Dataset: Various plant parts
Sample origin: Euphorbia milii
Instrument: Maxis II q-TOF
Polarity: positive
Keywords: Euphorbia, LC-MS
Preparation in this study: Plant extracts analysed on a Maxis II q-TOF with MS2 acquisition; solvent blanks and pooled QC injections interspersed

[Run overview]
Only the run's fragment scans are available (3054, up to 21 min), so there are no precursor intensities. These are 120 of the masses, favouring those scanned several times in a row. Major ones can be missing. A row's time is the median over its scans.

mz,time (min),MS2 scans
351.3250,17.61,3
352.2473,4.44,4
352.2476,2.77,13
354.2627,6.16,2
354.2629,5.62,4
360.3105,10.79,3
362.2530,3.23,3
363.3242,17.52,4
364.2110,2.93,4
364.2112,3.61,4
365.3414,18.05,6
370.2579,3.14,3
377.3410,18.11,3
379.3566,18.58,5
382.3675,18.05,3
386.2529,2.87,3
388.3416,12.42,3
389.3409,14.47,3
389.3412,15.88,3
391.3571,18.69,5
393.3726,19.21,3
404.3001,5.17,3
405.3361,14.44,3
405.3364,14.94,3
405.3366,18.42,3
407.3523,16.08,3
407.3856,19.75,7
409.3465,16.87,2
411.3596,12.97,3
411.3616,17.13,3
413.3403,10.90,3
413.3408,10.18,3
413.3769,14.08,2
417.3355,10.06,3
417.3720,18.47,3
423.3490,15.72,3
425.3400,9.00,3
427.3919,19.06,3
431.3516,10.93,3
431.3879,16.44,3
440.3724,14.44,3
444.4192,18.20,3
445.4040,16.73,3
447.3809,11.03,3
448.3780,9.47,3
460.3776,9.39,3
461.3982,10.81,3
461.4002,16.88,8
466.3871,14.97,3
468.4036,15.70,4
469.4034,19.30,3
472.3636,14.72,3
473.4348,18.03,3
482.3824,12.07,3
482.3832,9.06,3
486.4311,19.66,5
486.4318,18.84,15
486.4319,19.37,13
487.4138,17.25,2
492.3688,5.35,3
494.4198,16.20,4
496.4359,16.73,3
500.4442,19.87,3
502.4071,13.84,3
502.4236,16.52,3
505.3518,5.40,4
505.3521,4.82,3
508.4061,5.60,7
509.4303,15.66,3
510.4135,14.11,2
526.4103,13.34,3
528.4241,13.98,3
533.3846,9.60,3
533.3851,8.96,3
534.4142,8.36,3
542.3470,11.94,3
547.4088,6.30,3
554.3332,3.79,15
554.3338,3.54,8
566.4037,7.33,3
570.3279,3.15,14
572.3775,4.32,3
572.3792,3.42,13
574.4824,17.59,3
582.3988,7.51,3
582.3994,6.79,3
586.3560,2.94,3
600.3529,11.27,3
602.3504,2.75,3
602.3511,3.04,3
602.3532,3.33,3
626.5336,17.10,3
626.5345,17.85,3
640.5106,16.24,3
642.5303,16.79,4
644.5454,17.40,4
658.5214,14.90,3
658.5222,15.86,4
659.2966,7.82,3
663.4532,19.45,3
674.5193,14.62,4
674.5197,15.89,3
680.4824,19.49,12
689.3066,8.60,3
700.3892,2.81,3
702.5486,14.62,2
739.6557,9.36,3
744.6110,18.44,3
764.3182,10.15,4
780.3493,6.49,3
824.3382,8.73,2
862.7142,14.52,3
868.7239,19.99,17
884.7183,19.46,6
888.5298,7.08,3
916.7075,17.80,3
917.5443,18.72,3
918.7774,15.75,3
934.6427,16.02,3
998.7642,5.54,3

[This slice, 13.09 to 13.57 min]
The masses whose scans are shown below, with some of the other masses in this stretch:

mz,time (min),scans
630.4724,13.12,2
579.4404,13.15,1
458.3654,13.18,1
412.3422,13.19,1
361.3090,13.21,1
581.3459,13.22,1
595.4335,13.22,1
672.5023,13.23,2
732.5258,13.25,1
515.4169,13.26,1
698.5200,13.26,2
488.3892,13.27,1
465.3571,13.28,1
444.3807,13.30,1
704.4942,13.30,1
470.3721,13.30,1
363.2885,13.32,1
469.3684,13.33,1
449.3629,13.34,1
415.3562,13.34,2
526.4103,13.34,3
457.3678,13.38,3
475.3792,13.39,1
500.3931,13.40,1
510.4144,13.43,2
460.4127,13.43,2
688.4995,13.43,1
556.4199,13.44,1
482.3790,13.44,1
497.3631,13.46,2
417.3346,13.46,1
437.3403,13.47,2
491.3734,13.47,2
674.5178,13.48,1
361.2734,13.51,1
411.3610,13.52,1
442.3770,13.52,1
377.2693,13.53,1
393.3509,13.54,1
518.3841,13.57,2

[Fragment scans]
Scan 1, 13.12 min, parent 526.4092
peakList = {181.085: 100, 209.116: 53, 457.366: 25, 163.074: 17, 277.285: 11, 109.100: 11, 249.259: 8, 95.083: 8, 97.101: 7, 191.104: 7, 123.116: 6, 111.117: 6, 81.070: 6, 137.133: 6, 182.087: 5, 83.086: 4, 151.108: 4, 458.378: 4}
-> Best ion formula, uncertain: C30H56NO6+. Estimated probability 0.54.
Fragment ions:
  81.070: C6H9+
  83.086: C6H11+
  97.101: C7H13+
  109.100: C8H13+
  111.117: C8H15+
  123.116: C9H15+
  137.133: C10H17+
  163.074: C10H11O2+
  181.085: C10H13O3+
  209.116: C12H17O3+
  249.259: C18H33+
  277.285: C20H37+

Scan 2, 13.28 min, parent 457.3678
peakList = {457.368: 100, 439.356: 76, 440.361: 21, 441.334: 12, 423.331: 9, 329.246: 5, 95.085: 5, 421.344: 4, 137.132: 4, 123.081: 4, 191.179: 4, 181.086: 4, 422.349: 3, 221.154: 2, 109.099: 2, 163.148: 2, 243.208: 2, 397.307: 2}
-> Likely formula C30H48O3 ([M+H]+, ion C30H49O3+). Estimated probability 0.93.
Fragment ions:
  95.085: C7H11+
  123.081: C8H11O+
  137.132: C10H17+
  181.086: C10H13O3+
  191.179: C14H23+
  329.246: C22H33O2+
  421.344: C30H45O+
  439.356: C30H47O2+
  441.334: C29H45O3+
  457.368: precursor
Possible structures for C30H48O3 [M+H]+ (probability):
  0.22 Bryonolic acid, CC1(C(=O)O)CCC2(C)CCC3(C)C4=C(CCC3(C)C2C1)C1(C)CCC(O)C(C)(C)C1CC4
  0.11 Beta-Peltoboykinolic Acid, CC1(C)CCC2(C)CCC3(C(=O)O)C(=CCC4C5(C)CCC(O)C(C)(C)C5CCC43C)C2C1
  0.07 Polpunonic acid, CC1C(=O)CCC2C1(C)CCC1C2(C)CCC2(C)C3CC(C)(C(=O)O)CCC3(C)CCC12C
  0.05 Katonic acid, CC1(C(=O)O)CCC2(C)CCC3(C)C(=CCC4C5(C)CCC(O)C(C)(C)C5CCC43C)C2C1
  0.55 other

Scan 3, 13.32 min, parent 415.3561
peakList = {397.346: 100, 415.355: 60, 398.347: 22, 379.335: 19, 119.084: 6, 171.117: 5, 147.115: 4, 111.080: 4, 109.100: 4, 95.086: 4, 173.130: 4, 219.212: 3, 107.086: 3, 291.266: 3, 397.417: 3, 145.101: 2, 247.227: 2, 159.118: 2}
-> Likely formula C28H46O2 ([M+H]+, ion C28H47O2+). Estimated probability 0.93. Class: Steroids and steroid derivatives.
Fragment ions:
  111.080: C7H11O+
  119.084: C9H11+
  171.117: C13H15+
  379.335: C28H43+
  397.346: C28H45O+
  415.355: precursor
Possible structures for C28H46O2 [M+H]+ (probability):
  0.24 C=C1C(=C(C)C=C2CCCC3(C)C2CCC3C(C)CCCC(C)C)CC(O)CC1O
  0.08 C=C1C(=CC=C2CCCC3(C)C2CCC3C(C)CCCC(C)C)CC(O)C(C)C1O
  0.06 CC(C)CCCC(C)C1CC(=O)C2(C)C3=CCC4CC(O)CCC4(C)C3CCC12C
  0.05 C=C1C(=CC=C2CCCC3(C)C2CCC3C(C)CCCC(C)(C)O)CC(O)CC1C
  0.05 C=C1CC(C)C(O)(O)CC1=CC=C1CCCC2(C)C1CCC2C(C)CCCC(C)C
  0.52 other

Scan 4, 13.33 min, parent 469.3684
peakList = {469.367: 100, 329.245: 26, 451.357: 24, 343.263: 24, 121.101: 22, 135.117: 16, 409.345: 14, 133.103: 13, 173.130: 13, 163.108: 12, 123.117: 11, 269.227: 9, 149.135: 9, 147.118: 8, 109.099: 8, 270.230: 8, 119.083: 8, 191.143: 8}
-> The ion is C31H49O3+. Estimated probability 0.93.
Fragment ions:
  123.117: C9H15+
  135.117: C10H15+
  147.118: C11H15+
  191.143: C13H19O+
  269.227: C20H29+
  329.245: C22H33O2+
  343.263: C23H35O2+
  409.345: C29H45O+
  451.357: C31H47O2+
  469.367: precursor

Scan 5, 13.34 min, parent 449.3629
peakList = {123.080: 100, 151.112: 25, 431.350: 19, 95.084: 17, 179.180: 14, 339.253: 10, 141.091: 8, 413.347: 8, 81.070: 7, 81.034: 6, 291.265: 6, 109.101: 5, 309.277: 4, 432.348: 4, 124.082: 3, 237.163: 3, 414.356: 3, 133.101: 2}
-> The ion is C28H49O4+. Estimated probability 1.00.
Fragment ions:
  81.034: C5H5O+
  81.070: C6H9+
  95.084: C7H11+
  109.101: C8H13+
  123.080: C8H11O+
  141.091: C8H13O2+
  151.112: C10H15O+
  179.180: C13H23+
  291.265: C20H35O+
  309.277: C20H37O2+
  339.253: C20H35O4+
  431.350: C28H47O3+

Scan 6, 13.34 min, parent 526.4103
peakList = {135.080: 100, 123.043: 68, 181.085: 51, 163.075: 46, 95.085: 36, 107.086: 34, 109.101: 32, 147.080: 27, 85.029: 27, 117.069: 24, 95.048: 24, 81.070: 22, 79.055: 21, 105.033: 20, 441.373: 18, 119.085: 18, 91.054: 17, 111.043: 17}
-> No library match. Formula: undetermined. Fragments with one fitting formula: 79.055 C6H7+.

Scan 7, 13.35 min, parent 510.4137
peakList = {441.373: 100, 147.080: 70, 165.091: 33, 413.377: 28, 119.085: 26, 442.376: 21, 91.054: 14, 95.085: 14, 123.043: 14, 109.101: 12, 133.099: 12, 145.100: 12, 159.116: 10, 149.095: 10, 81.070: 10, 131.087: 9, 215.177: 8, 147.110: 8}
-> Best ion formula, uncertain: C30H56NO5+. This ion alone may not settle the call. Estimated probability 0.51.
Fragment ions:
  81.070: C6H9+
  91.054: C7H7+
  95.085: C7H11+
  109.101: C8H13+
  119.085: C9H11+
  123.043: C7H7O2+
  131.087: C10H11+
  145.100: C11H13+
  147.080: C10H11O+
  149.095: C10H13O+
  159.116: C12H15+
  165.091: C10H13O2+
  215.177: C16H23+
  413.377: C29H49O+

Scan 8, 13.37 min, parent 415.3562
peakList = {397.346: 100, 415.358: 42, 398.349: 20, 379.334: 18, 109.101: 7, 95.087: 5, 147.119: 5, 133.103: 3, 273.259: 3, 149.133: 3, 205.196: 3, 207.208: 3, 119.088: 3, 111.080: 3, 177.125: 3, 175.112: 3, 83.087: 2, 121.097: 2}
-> Likely formula C28H46O2 ([M+H]+, ion C28H47O2+). Estimated probability 0.93. Class: Steroids and steroid derivatives.
Fragment ions:
  95.087: C7H11+
  109.101: C8H13+
  379.334: C28H43+
  397.346: C28H45O+
  415.358: precursor
Possible structures for C28H46O2 [M+H]+ (probability):
  0.24 C=C1C(=C(C)C=C2CCCC3(C)C2CCC3C(C)CCCC(C)C)CC(O)CC1O
  0.08 C=C1C(=CC=C2CCCC3(C)C2CCC3C(C)CCCC(C)C)CC(O)C(C)C1O
  0.06 CC(C)CCCC(C)C1CC(=O)C2(C)C3=CCC4CC(O)CCC4(C)C3CCC12C
  0.05 C=C1C(=CC=C2CCCC3(C)C2CCC3C(C)CCCC(C)(C)O)CC(O)CC1C
  0.05 C=C1CC(C)C(O)(O)CC1=CC=C1CCCC2(C)C1CCC2C(C)CCCC(C)C
  0.52 other

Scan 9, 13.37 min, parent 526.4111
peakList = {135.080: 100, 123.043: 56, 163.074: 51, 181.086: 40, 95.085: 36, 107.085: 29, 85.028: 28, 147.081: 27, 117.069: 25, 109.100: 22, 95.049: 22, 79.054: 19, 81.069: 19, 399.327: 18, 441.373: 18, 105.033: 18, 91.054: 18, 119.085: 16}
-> Best ion formula, uncertain: C30H56NO6+. This ion alone may not settle the call. Estimated probability 0.51.
Fragment ions:
  79.054: C6H7+
  81.069: C6H9+
  85.028: C4H5O2+
  91.054: C7H7+
  95.049: C6H7O+
  95.085: C7H11+
  105.033: C7H5O+
  107.085: C8H11+
  109.100: C8H13+
  117.069: C9H9+
  119.085: C9H11+
  123.043: C7H7O2+
  135.080: C9H11O+
  147.081: C10H11O+
  163.074: C10H11O2+
  181.086: C10H13O3+
  399.327: C27H43O2+

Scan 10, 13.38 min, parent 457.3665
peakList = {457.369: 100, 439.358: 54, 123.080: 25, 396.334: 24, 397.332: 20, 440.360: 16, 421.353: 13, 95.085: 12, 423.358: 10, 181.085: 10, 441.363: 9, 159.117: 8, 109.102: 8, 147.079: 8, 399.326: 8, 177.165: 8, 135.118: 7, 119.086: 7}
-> The ion is C30H49O3+. Estimated probability 0.98.
Fragment ions:
  95.085: C7H11+
  109.102: C8H13+
  119.086: C9H11+
  123.080: C8H11O+
  135.118: C10H15+
  147.079: C10H11O+
  159.117: C12H15+
  177.165: C13H21+
  181.085: C10H13O3+
  399.326: C27H43O2+
  439.358: C30H47O2+
  457.369: precursor

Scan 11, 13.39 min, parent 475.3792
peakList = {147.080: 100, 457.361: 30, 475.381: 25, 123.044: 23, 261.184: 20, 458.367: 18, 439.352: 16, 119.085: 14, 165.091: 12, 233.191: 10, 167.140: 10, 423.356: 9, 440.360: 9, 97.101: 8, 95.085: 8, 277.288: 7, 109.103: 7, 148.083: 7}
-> Best ion formula, uncertain: C30H51O4+. This ion alone may not settle the call. Estimated probability 0.89.
Fragment ions:
  95.085: C7H11+
  97.101: C7H13+
  109.103: C8H13+
  119.085: C9H11+
  123.044: C7H7O2+
  147.080: C10H11O+
  165.091: C10H13O2+
  233.191: C16H25O+
  261.184: C17H25O2+
  277.288: C20H37+
  439.352: C30H47O2+
  457.361: C30H49O3+
  475.381: precursor

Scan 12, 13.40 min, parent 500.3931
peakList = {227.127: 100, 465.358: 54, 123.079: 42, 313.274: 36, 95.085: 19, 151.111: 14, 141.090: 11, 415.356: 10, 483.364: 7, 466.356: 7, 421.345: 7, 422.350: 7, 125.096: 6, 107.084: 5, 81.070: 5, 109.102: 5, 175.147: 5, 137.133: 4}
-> Likely formula C28H50O6 ([M+NH4]+, ion C28H54NO6+). Estimated probability 0.88. Class: Glycerolipids. This scan alone may not settle the call.
Fragment ions:
  81.070: C6H9+
  95.085: C7H11+
  107.084: C8H11+
  109.102: C8H13+
  123.079: C8H11O+
  125.096: C8H13O+
  137.133: C10H17+
  141.090: C8H13O2+
  151.111: C10H15O+
  175.147: C13H19+
  227.127: C12H19O4+
  313.274: C19H37O3+
  422.350: C22H48NO6+
  465.358: C28H49O5+
  466.356: C27H48NO5+
  483.364: C28H51O6+

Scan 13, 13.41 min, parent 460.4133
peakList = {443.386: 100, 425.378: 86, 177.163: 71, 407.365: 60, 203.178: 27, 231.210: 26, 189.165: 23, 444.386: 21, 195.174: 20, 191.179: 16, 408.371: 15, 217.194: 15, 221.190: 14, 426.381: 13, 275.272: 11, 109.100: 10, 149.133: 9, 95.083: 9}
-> The ion is C30H54NO2+. Estimated probability 1.00.
Fragment ions:
  109.100: C8H13+
  177.163: C13H21+
  189.165: C14H21+
  191.179: C14H23+
  195.174: C13H23O+
  203.178: C15H23+
  217.194: C16H25+
  221.190: C15H25O+
  231.210: C17H27+
  275.272: C20H35+
  407.365: C30H47+
  425.378: C30H49O+
  443.386: C30H51O2+
  444.386: C29H50NO2+

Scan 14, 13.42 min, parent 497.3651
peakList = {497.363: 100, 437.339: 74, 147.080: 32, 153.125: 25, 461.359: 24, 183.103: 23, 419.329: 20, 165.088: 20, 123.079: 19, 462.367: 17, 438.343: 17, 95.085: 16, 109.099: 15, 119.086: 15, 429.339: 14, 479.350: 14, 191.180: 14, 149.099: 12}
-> Best ion formula, uncertain: C30H50NaO4+. This ion alone may not settle the call. Estimated probability 0.63.
Fragment ions:
  119.086: C9H11+
  147.080: C10H11O+
  153.125: C8H18NaO+
  165.088: C8H14NaO2+
  183.103: C10H15O3+
  191.180: C14H23+
  429.339: C28H45O3+
  479.350: C30H48NaO3+
  497.363: precursor

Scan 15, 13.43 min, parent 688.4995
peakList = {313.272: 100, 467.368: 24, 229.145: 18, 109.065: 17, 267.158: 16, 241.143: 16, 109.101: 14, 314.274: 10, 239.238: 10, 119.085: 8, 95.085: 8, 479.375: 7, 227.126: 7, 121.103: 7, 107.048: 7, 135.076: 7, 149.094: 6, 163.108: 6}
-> Likely formula C37H66O10 ([M+NH4]+, ion C37H70NO10+). Estimated probability 0.81.
Fragment ions:
  95.085: C7H11+
  107.048: C7H7O+
  109.065: C7H9O+
  109.101: C8H13+
  119.085: C9H11+
  227.126: C12H19O4+
  229.145: C12H21O4+
  239.238: C16H31O+
  241.143: C13H21O4+
  267.158: C15H23O4+
  313.272: C19H37O3+
  467.368: C28H51O5+
  479.375: C29H51O5+

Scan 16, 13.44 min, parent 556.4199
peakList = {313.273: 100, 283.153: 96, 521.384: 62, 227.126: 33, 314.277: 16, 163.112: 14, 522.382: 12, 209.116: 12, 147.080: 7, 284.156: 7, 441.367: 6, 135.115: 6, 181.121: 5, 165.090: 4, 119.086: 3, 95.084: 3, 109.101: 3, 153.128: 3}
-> Best ion formula, uncertain: C31H58NO7+.
Fragment ions:
  135.115: C10H15+
  147.080: C10H11O+
  163.112: C11H15O+
  181.121: C11H17O2+
  209.116: C12H17O3+
  227.126: C12H19O4+
  283.153: C15H23O5+
  313.273: C19H37O3+
  441.367: C30H49O2+
  521.384: C31H53O6+
  522.382: C30H52NO6+

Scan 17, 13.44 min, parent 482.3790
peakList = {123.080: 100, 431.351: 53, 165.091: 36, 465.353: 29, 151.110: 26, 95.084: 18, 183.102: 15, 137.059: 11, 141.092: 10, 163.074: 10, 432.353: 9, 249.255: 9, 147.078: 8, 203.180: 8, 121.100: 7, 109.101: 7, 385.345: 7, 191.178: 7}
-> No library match. Formula: undetermined. Mass differences fit NH3 to 465.353.

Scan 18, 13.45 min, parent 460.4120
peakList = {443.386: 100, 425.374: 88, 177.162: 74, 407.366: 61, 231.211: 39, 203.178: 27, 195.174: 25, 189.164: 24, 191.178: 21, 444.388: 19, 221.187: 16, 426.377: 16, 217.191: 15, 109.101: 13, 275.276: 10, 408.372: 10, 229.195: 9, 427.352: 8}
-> The ion is C30H54NO2+. Estimated probability 1.00.
Fragment ions:
  109.101: C8H13+
  177.162: C13H21+
  189.164: C14H21+
  191.178: C14H23+
  195.174: C13H23O+
  203.178: C15H23+
  221.187: C15H25O+
  229.195: C17H25+
  231.211: C17H27+
  275.276: C20H35+
  407.366: C30H47+
  425.374: C30H49O+
  443.386: C30H51O2+

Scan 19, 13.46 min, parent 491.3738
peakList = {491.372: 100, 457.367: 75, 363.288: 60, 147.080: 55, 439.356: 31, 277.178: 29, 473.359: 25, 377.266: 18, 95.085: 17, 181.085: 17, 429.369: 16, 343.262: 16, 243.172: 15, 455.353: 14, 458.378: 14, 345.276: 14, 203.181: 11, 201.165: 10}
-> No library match. Candidate ion formulas, none certain: C30H51O5+, score 0.68. Under C30H51O5+: fragments: 473.359 C30H49O4+, 455.353 C30H47O3+, 429.369 C29H49O2+, 377.266 C23H37O4+, 363.288 C23H39O3+, 345.276 C23H37O2+, 343.262 C23H35O2+, 277.178 C17H25O3+, 243.172 C17H23O+, 203.181 C15H23+, 201.165 C15H21+, 181.085 C10H13O3+, 147.080 C10H11O+, 95.085 C7H11+. Mass differences fit H2O to 473.359, 2 H2O to 455.353.

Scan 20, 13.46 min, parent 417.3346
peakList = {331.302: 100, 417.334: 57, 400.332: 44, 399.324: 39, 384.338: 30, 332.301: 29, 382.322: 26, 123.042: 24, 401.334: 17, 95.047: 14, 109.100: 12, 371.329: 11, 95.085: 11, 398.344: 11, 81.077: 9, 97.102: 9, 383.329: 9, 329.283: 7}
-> Best ion formula, uncertain: C27H45O3+. Estimated probability 0.85.
Fragment ions:
  95.085: C7H11+
  97.102: C7H13+
  109.100: C8H13+
  329.283: C23H37O+
  331.302: C23H39O+
  371.329: C26H43O+
  399.324: C27H43O2+
  417.334: precursor
Possible structures for C27H44O3 [M+H]+ (probability):
  0.17 Secalciferol, C=C1CCC(O)CC1=CC=C1CCCC2(C)C1CCC2C(C)CCC(O)C(C)(C)O
  0.07 Tacalcitol, C=C1C(=CC=C2CCCC3(C)C2CCC3C(C)CCC(O)C(C)C)CC(O)CC1O
  0.03 Paricalcitol, CC(C=CC(C)C(C)(C)O)C1CCC2C(=CC=C3CC(O)CC(O)C3)CCCC21C
  0.73 other

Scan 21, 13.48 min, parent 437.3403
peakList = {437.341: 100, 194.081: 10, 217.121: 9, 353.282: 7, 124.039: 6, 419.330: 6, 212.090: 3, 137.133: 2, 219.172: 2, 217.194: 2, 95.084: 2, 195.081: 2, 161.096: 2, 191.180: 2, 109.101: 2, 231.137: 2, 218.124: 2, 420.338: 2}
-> The ion is C30H45O2+. This scan alone may not settle the call. Estimated probability 0.94.
Fragment ions:
  95.084: C7H11+
  109.101: C8H13+
  137.133: C10H17+
  161.096: C11H13O+
  191.180: C14H23+
  217.121: C14H17O2+
  217.194: C16H25+
  219.172: C15H23O+
  231.137: C15H19O2+
  353.282: C25H37O+
  419.330: C30H43O+
  437.341: precursor

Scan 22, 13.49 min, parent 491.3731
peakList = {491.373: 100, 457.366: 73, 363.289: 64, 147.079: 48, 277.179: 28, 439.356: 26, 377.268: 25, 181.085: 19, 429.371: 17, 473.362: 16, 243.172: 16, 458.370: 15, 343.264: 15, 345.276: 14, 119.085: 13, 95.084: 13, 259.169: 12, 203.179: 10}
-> Precursor ion composition C30H51O5+; no structure assigned.
Fragment ions:
  95.084: C7H11+
  119.085: C9H11+
  147.079: C10H11O+
  181.085: C10H13O3+
  203.179: C15H23+
  243.172: C17H23O+
  259.169: C17H23O2+
  277.179: C17H25O3+
  343.264: C23H35O2+
  345.276: C23H37O2+
  363.289: C23H39O3+
  377.268: C23H37O4+
  429.371: C29H49O2+
  473.362: C30H49O4+
  491.373: precursor

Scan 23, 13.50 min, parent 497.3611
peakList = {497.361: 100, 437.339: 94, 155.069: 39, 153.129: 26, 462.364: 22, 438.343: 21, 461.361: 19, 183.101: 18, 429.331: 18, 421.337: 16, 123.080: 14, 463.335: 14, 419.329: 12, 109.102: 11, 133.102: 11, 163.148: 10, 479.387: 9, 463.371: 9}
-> Likely formula C30H50O4 ([M+Na]+, ion C30H50NaO4+). This ion alone may not settle the call. Estimated probability 0.81.
Fragment ions:
  109.102: C8H13+
  123.080: C8H11O+
  163.148: C12H19+
  497.361: precursor

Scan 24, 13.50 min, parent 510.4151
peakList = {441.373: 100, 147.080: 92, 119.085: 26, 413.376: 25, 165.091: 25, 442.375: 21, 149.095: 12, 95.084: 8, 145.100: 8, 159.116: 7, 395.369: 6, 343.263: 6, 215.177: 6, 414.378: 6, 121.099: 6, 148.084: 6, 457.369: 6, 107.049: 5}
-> Best ion formula, uncertain: C30H56NO5+. This ion alone may not settle the call. Estimated probability 0.52.
Fragment ions:
  95.084: C7H11+
  107.049: C7H7O+
  119.085: C9H11+
  145.100: C11H13+
  147.080: C10H11O+
  149.095: C10H13O+
  159.116: C12H15+
  165.091: C10H13O2+
  215.177: C16H23+
  395.369: C29H47+
  413.376: C29H49O+
  457.369: C30H49O3+

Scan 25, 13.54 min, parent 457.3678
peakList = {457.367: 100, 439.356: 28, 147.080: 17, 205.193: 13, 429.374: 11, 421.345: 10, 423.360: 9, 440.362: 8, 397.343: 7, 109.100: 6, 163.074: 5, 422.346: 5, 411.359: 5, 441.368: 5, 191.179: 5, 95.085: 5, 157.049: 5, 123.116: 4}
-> The ion is C30H49O3+. Estimated probability 0.99.
Fragment ions:
  95.085: C7H11+
  109.100: C8H13+
  123.116: C9H15+
  147.080: C10H11O+
  163.074: C10H11O2+
  191.179: C14H23+
  205.193: C15H25+
  397.343: C28H45O+
  411.359: C29H47O+
  421.345: C30H45O+
  429.374: C29H49O2+
  439.356: C30H47O2+
  457.367: precursor

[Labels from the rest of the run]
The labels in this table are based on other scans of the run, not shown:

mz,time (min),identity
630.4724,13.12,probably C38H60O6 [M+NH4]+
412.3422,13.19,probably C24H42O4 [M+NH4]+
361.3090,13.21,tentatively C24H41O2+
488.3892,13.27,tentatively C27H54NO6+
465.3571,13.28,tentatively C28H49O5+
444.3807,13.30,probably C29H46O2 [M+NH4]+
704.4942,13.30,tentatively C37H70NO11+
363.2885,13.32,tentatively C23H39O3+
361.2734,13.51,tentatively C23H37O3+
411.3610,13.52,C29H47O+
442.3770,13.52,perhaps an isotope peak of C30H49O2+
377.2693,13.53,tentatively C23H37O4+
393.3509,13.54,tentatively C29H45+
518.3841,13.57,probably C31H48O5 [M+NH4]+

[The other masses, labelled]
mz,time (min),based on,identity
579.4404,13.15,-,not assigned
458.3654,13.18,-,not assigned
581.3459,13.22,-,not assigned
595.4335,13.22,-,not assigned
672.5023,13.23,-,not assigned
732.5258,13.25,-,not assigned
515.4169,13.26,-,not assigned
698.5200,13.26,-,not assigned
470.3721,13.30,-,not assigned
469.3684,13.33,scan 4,C31H49O3+
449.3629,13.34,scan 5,C28H49O4+
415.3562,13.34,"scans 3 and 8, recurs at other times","probably C28H46O2 [M+H]+ (perhaps background, or a peak's tail)"
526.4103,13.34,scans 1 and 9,tentatively C30H56NO6+
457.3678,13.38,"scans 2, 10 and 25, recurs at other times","probably C30H48O3 [M+H]+ (perhaps background, or a peak's tail)"
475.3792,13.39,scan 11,tentatively C30H51O4+
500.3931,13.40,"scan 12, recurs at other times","probably C28H50O6 [M+NH4]+ (perhaps background, or a peak's tail)"
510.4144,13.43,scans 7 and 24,tentatively C30H56NO5+
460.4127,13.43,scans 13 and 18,C30H54NO2+
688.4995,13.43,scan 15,probably C37H66O10 [M+NH4]+
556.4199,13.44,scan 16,tentatively C31H58NO7+
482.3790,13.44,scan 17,not assigned
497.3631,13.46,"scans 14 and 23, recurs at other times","probably C30H50O4 [M+Na]+ (perhaps background, or a peak's tail)"
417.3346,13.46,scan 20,tentatively C27H45O3+
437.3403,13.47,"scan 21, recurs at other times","probably C30H45O2+ (perhaps background, or a peak's tail)"
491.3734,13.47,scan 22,C30H51O5+
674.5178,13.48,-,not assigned